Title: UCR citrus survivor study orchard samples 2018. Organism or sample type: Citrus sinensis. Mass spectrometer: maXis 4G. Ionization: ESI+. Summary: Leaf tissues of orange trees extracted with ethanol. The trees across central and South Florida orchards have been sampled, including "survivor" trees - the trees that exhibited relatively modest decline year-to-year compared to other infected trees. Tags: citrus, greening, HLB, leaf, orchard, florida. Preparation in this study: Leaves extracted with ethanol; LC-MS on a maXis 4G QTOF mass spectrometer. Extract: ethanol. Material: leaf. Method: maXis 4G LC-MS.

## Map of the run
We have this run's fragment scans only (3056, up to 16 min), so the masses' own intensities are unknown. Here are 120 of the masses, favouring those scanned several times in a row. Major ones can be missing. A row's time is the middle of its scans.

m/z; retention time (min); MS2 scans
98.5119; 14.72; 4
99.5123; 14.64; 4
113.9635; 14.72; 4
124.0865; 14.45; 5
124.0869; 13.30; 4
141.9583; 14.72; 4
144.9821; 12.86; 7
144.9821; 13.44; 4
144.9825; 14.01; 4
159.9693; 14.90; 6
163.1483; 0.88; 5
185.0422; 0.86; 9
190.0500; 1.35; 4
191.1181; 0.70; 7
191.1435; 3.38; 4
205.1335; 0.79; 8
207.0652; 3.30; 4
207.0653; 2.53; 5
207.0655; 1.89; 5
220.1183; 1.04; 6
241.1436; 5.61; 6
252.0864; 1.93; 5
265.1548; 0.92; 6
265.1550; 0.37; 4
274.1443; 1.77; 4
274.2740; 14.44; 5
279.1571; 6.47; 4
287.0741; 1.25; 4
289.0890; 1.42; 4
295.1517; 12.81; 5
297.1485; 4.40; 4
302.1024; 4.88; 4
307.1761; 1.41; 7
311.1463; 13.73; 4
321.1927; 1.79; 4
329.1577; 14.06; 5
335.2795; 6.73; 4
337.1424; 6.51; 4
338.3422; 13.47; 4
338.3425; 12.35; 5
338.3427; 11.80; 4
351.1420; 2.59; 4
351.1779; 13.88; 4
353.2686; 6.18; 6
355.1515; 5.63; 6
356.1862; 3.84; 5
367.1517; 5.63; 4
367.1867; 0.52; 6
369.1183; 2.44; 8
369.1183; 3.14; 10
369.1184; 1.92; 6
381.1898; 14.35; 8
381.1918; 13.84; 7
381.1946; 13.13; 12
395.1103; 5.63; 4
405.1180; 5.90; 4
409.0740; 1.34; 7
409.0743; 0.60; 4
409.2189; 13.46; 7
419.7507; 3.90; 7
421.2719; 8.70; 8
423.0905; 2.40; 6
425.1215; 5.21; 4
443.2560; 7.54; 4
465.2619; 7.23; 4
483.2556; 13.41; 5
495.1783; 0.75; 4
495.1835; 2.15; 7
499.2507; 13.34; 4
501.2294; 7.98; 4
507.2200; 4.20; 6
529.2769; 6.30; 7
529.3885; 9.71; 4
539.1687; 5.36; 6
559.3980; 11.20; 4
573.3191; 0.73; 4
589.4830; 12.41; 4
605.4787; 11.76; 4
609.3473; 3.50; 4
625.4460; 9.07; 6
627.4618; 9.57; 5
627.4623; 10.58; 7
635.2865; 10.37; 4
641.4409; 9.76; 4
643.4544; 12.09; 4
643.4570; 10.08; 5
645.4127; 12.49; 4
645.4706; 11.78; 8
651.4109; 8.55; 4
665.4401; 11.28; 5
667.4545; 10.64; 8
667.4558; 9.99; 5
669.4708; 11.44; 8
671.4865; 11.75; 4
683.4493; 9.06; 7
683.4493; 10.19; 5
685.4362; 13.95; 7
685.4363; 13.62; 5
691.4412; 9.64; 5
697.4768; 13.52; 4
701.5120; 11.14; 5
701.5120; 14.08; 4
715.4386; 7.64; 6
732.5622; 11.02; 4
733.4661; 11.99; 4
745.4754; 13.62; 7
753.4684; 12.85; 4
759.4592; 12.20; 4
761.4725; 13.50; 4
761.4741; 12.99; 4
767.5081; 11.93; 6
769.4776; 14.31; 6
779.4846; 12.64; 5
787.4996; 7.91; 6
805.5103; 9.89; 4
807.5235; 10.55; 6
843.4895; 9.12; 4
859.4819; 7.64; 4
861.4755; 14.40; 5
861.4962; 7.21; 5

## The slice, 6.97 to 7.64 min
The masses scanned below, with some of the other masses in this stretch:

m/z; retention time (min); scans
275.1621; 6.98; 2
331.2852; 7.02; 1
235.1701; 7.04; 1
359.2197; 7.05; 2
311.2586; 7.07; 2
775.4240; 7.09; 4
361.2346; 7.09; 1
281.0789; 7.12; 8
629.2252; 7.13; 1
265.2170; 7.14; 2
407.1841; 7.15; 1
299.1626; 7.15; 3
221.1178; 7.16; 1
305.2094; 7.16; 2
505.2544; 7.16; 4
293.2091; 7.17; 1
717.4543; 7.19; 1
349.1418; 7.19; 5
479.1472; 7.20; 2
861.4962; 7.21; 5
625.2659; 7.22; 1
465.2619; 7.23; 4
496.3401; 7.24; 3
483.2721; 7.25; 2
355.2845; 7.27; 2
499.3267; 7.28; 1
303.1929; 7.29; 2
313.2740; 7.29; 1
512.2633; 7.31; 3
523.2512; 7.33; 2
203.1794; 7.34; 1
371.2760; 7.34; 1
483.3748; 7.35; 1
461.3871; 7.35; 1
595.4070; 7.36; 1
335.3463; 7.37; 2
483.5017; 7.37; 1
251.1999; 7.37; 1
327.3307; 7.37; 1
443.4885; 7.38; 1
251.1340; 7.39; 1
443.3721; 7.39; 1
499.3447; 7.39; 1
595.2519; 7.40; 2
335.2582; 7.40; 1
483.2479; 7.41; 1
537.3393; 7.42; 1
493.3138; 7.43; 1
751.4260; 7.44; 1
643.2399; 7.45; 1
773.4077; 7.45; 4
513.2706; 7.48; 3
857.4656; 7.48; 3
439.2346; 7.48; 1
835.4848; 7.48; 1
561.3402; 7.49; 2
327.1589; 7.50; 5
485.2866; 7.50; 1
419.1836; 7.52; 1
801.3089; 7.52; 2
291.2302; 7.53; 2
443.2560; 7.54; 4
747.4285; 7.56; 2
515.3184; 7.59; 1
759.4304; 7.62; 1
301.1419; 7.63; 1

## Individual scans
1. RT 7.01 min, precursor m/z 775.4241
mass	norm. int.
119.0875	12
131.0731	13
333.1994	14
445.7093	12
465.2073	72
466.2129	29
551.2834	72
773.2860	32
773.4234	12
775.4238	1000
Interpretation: Not annotated.

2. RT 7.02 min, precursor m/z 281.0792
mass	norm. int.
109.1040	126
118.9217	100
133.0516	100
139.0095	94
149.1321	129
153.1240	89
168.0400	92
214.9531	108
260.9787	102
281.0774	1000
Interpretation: Ion formula probably C15H14NaO4+. A better scan would help confirm this.

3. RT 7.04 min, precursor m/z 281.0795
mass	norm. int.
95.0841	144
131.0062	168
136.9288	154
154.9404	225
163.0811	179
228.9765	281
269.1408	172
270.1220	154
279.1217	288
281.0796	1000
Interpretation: Ion formula probably C15H14NaO4+. A better scan would help confirm this. Much of the strong signal is not assigned to this ion.

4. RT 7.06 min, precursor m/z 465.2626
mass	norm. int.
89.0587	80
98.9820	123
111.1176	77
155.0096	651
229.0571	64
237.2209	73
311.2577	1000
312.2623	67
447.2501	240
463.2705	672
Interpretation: Tentatively the lipid LPG 16:1 (C22H43O9P, [M+H-H2O]+). Estimated probability 0.58.
Peak formulas, by exact mass:
- 447.2501 C22H40O7P+
- 311.2577 C19H35O3+
- 237.2209 C16H29O+
- 155.0096 C3H8O5P+
- 111.1176 C8H15+
- 89.0587 C4H9O2+

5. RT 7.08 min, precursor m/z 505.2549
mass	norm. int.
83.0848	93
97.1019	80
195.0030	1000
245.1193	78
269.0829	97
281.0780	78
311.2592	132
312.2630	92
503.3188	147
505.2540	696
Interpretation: Probably LPG 16:1, C22H43O9P, as [M+Na]+. Estimated probability 0.75.
Peak formulas, by exact mass:
- 505.2540 C22H43NaO9P+ (precursor)
- 311.2592 C19H35O3+
- 281.0780 C10H18O7P+
- 195.0030 C3H9NaO6P+
- 97.1019 C7H13+
- 83.0848 C6H11+

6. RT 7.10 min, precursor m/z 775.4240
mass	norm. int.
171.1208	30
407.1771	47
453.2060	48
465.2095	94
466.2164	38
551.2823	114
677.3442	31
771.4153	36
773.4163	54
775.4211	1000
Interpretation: Unknown.

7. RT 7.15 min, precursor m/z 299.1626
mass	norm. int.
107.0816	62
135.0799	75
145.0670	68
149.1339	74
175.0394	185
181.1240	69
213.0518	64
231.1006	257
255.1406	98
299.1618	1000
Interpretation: Ion formula probably C17H24NaO3+. A better scan would help confirm this.

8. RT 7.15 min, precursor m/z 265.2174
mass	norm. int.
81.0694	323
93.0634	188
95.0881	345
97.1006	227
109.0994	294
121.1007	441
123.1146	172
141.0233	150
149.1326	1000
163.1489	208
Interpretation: C17H29O2+; most likely C17H28O2 as [M+H]+. No structure assigned. Estimated probability 0.72. Likely class: Prenol lipids.
Structure candidates for C17H28O2 [M+H]+, most likely first:
- 3,7,11-Trimethyl-2,6,10-dodecatrienyl acetate, CC(=O)OCC=C(C)CCC=C(C)CCC=C(C)C, p=0.33
- other, p=0.67
Peak formulas, by exact mass:
- 163.1489 C12H19+
- 149.1326 C11H17+
- 121.1007 C9H13+
- 97.1006 C7H13+
- 81.0694 C6H9+

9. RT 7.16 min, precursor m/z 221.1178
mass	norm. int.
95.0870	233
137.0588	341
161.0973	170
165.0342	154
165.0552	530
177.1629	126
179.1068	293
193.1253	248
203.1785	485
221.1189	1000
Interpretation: Precursor loses C2H2O to 179.1068, C4H8 to 165.0552, C2H4O2 to 161.0973.

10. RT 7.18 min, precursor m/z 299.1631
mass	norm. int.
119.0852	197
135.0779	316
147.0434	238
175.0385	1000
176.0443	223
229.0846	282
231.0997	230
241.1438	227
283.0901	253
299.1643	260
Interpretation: Ion formula probably C19H23O3+. A better scan would help confirm this. Much of the strong signal is not assigned to this ion.

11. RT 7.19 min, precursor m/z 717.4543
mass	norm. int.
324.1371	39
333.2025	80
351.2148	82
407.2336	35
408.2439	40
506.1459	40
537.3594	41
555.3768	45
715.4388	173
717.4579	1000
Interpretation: Unassigned.

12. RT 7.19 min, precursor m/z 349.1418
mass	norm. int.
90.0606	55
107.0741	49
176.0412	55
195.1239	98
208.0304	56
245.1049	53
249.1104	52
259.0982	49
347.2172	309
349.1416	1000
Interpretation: Ion formula probably C20H22NaO4+. A better scan would help confirm this.

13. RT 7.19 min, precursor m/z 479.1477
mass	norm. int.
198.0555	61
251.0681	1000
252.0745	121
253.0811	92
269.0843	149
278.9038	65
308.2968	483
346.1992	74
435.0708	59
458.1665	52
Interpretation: The ion is C28H24NaO6+. A better scan would help confirm this. Estimated probability 0.95.
Peak formulas, by exact mass:
- 252.0745 C14H13NaO3+•
- 251.0681 C14H12NaO3+

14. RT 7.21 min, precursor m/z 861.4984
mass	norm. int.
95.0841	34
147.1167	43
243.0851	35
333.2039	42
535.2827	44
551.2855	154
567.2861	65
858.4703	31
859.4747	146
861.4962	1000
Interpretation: Small ions: 147.1167 C11H15+.

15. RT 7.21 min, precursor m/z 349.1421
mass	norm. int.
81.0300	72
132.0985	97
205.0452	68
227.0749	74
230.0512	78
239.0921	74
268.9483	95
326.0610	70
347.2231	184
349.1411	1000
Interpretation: Ion formula probably C20H22NaO4+. A better scan would help confirm this.

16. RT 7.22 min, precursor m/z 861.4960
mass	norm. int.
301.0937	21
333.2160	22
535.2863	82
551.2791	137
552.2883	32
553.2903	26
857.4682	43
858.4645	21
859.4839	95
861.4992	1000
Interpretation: Unknown.

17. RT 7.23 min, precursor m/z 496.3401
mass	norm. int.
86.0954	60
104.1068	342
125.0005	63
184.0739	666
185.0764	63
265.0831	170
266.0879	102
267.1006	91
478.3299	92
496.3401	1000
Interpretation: [M+H]+ of LPC 16:0, C24H50NO7P (rule-based lipid annotation).
Peak formulas, by exact mass:
- 496.3401 C24H51NO7P+ (precursor)
- 478.3299 C24H49NO6P+
- 265.0831 C10H18O6P+
- 184.0739 C5H15NO4P+
- 125.0005 C2H6O4P+
- 104.1068 C5H14NO+
- 86.0954 C5H12N+

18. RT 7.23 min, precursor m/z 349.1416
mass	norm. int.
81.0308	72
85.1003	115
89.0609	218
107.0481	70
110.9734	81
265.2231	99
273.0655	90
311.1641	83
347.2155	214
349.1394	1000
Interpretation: Ion formula probably C20H22NaO4+. A better scan would help confirm this.

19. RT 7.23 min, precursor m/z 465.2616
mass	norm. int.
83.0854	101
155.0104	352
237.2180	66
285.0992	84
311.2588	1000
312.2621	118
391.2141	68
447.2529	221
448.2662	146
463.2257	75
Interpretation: Ion formula probably C27H38NaO5+. Estimated probability 0.59.
Peak formulas, by exact mass:
- 447.2529 C27H36NaO4+
- 311.2588 C19H35O3+
- 237.2180 C14H30NaO+
- 83.0854 C6H11+

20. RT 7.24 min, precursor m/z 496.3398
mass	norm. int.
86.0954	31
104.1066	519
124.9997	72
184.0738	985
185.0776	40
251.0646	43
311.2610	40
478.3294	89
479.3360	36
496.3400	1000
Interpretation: Fragments are those of a lysophosphatidylcholine. Mass fits LPC 16:0, C24H50NO7P, as [M+H]+.
Peak formulas, by exact mass:
- 496.3400 C24H51NO7P+ (precursor)
- 478.3294 C24H49NO6P+
- 184.0738 C5H15NO4P+
- 124.9997 C2H6O4P+
- 104.1066 C5H14NO+

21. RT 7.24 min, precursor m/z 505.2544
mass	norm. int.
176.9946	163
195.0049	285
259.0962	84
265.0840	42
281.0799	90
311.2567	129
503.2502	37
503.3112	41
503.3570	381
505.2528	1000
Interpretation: Ion formula probably C22H43NaO9P+. A better scan would help confirm this. Estimated probability 0.73.
Peak formulas, by exact mass:
- 505.2528 C22H43NaO9P+ (precursor)
- 281.0799 C10H18O7P+
- 259.0962 C15H15O4+

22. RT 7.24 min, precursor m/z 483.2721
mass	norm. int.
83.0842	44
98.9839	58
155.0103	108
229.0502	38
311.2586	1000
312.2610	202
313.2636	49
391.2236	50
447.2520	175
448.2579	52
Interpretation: Elutes with scan 4, and together they fit one molecule, C22H43O9P, as [M+H-H2O]+ there and [M+H]+ here. The ion is then C22H44O9P+.
Peak formulas, by exact mass:
- 447.2520 C22H40O7P+
- 391.2236 C19H36O6P+
- 311.2586 C19H35O3+
- 155.0103 C3H8O5P+
- 98.9839 H4O4P+

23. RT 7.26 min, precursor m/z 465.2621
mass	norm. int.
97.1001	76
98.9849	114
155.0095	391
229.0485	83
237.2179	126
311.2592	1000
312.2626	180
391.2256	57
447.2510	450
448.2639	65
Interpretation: Tentatively the lipid LPG 16:1 (C22H43O9P, [M+H-H2O]+). Estimated probability 0.62.
Peak formulas, by exact mass:
- 447.2510 C22H40O7P+
- 391.2256 C19H36O6P+
- 311.2592 C19H35O3+
- 155.0095 C3H8O5P+
- 98.9849 H4O4P+

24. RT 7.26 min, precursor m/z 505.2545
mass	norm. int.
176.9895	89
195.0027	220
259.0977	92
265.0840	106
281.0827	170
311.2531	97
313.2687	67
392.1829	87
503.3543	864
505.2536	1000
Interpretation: Ion formula probably C22H43NaO9P+. A better scan would help confirm this.

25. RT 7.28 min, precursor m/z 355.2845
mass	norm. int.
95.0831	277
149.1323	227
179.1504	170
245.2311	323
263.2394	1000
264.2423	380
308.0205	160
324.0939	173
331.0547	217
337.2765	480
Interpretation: The ion is C21H39O4+. Much of the strong signal is not assigned to this ion.

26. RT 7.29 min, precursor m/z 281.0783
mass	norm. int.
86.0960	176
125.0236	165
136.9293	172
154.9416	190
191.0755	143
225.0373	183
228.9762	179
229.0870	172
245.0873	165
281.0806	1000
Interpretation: Small ions: 125.0236 C6H5O3+, 86.0960 C5H12N+.

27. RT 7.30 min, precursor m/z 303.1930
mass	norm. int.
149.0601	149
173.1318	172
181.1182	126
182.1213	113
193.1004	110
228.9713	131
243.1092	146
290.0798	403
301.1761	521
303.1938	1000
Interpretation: Ion formula probably C17H28NaO3+.

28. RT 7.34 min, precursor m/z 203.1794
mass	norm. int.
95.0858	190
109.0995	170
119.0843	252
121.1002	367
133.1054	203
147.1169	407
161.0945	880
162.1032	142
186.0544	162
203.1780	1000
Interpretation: The ion is C15H23+.

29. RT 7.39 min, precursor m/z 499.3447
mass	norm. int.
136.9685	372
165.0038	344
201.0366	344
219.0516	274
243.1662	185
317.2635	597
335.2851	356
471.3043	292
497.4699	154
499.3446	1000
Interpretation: No annotation.

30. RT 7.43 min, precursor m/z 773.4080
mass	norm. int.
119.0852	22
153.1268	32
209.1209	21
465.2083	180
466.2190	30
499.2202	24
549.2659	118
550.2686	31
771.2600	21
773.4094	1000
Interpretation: Small ions: 119.0852 C9H11+.

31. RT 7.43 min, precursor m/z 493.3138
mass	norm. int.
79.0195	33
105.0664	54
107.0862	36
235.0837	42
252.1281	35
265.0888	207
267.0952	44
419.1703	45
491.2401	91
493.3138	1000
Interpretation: Small ions: 107.0862 C8H11+.

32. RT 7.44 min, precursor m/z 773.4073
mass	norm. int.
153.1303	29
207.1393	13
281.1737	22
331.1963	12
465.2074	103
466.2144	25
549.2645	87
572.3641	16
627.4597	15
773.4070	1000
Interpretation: Unknown.

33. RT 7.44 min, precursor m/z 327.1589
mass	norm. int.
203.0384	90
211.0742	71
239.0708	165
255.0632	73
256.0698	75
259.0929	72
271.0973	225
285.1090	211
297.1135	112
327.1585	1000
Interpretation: The ion is C20H23O4+. A better scan would help confirm this.

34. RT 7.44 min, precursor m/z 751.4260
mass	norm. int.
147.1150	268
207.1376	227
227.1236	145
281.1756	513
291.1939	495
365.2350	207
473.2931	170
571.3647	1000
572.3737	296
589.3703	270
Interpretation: Precursor loses C6H10O5 to 589.3703, C6H12O6 to 571.3647.

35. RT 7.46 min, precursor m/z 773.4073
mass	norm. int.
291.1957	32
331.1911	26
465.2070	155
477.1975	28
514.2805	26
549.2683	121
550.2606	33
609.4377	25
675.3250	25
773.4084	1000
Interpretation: No annotation.

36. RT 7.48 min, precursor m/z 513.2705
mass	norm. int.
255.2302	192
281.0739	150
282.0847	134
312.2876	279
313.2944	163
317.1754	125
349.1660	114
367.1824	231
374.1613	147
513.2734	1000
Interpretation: Unknown.

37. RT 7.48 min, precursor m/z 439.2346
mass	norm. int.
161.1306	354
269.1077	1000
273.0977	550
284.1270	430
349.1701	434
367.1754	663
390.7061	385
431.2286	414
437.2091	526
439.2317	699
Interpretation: No confident match or formula.

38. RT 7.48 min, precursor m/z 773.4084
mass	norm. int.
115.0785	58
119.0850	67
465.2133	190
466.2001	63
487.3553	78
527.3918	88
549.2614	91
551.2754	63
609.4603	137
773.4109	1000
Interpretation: Small ions: 119.0850 C9H11+.

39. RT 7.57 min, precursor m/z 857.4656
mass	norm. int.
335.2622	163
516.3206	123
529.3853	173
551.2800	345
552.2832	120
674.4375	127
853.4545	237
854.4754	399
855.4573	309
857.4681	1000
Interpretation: Not annotated.

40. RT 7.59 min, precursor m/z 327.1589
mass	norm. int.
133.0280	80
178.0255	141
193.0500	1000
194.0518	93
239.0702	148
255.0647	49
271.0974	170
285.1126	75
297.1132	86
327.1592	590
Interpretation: The ion is C20H23O4+. Estimated probability 1.00. Likely class: Coumarins and derivatives.
Peak formulas, by exact mass:
- 297.1132 C18H17O4+
- 285.1126 C17H17O4+
- 271.0974 C16H15O4+
- 255.0647 C15H11O4+
- 239.0702 C15H11O3+
- 193.0500 C10H9O4+
- 178.0255 C9H6O4+•
- 133.0280 C8H5O2+

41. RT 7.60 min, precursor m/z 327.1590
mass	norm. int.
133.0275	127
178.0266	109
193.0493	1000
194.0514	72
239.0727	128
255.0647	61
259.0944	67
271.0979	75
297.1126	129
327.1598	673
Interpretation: The ion is C20H23O4+. Estimated probability 1.00. Likely class: Coumarins and derivatives.
Peak formulas, by exact mass:
- 327.1598 C20H23O4+ (precursor)
- 297.1126 C18H17O4+
- 271.0979 C16H15O4+
- 255.0647 C15H11O4+
- 193.0493 C10H9O4+
- 178.0266 C9H6O4+•
- 133.0275 C8H5O2+

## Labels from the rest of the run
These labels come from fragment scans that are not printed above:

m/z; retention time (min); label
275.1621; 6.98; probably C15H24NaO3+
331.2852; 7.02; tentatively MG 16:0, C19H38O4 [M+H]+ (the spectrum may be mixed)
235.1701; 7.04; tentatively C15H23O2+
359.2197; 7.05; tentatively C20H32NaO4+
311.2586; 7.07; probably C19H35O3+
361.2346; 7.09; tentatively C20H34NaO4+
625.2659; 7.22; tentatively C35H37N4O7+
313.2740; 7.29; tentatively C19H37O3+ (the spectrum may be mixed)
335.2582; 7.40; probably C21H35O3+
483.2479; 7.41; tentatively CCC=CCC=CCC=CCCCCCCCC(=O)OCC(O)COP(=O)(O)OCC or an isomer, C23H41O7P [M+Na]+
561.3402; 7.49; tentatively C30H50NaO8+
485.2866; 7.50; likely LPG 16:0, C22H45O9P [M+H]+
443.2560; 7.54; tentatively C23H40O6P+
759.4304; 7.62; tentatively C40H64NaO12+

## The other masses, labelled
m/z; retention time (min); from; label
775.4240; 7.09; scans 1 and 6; unassigned
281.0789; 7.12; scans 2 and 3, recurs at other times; tentatively C15H14NaO4+ (perhaps background, or a peak's tail)
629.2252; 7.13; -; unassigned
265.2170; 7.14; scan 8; probably C17H28O2 [M+H]+
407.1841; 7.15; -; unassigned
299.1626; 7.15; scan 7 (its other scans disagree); tentatively C17H24NaO3+
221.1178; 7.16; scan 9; unassigned
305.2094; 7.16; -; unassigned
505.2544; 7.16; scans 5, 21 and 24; likely LPG 16:1, C22H43O9P [M+Na]+
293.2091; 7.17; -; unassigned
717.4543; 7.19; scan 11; unassigned
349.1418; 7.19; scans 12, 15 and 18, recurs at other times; tentatively C20H22NaO4+ (perhaps background, or a peak's tail)
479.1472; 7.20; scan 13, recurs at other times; probably C28H24NaO6+ (perhaps background, or a peak's tail)
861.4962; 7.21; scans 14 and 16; unassigned
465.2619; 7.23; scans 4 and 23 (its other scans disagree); tentatively LPG 16:1, C22H43O9P [M+H-H2O]+
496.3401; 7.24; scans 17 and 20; LPC 16:0, C24H50NO7P [M+H]+
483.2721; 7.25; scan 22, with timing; probably [M+H]+ of the molecule that gives 465.2619 (tentatively LPG 16:1)
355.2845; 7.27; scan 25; probably C21H39O4+ (the spectrum may be mixed)
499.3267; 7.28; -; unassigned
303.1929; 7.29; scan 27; tentatively C17H28NaO3+
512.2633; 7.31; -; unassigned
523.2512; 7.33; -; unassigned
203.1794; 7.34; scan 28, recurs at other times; probably C15H23+ (perhaps background, or a peak's tail)
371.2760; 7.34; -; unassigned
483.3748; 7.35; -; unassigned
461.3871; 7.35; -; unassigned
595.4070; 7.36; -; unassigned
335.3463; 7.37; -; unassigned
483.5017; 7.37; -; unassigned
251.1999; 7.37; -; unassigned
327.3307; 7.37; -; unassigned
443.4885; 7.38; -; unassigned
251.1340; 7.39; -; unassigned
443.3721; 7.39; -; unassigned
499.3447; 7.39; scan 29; unassigned
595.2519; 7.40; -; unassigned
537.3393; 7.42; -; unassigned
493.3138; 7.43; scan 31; unassigned
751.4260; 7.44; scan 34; unassigned
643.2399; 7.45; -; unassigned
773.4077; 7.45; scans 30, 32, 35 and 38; unassigned
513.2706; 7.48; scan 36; unassigned
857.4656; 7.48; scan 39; unassigned
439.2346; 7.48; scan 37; unassigned
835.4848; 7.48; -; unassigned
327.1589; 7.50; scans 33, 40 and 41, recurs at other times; probably C20H23O4+ (perhaps background, or a peak's tail)
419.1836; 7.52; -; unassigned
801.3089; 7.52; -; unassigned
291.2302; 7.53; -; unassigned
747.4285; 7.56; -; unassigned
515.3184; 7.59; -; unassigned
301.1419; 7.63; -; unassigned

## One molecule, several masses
- At 7.23 min, 2 masses probably come from one molecule, tentatively LPG 16:1 (C22H43O9P): 465.2619 [M+H-H2O]+ and 483.2721 [M+H]+.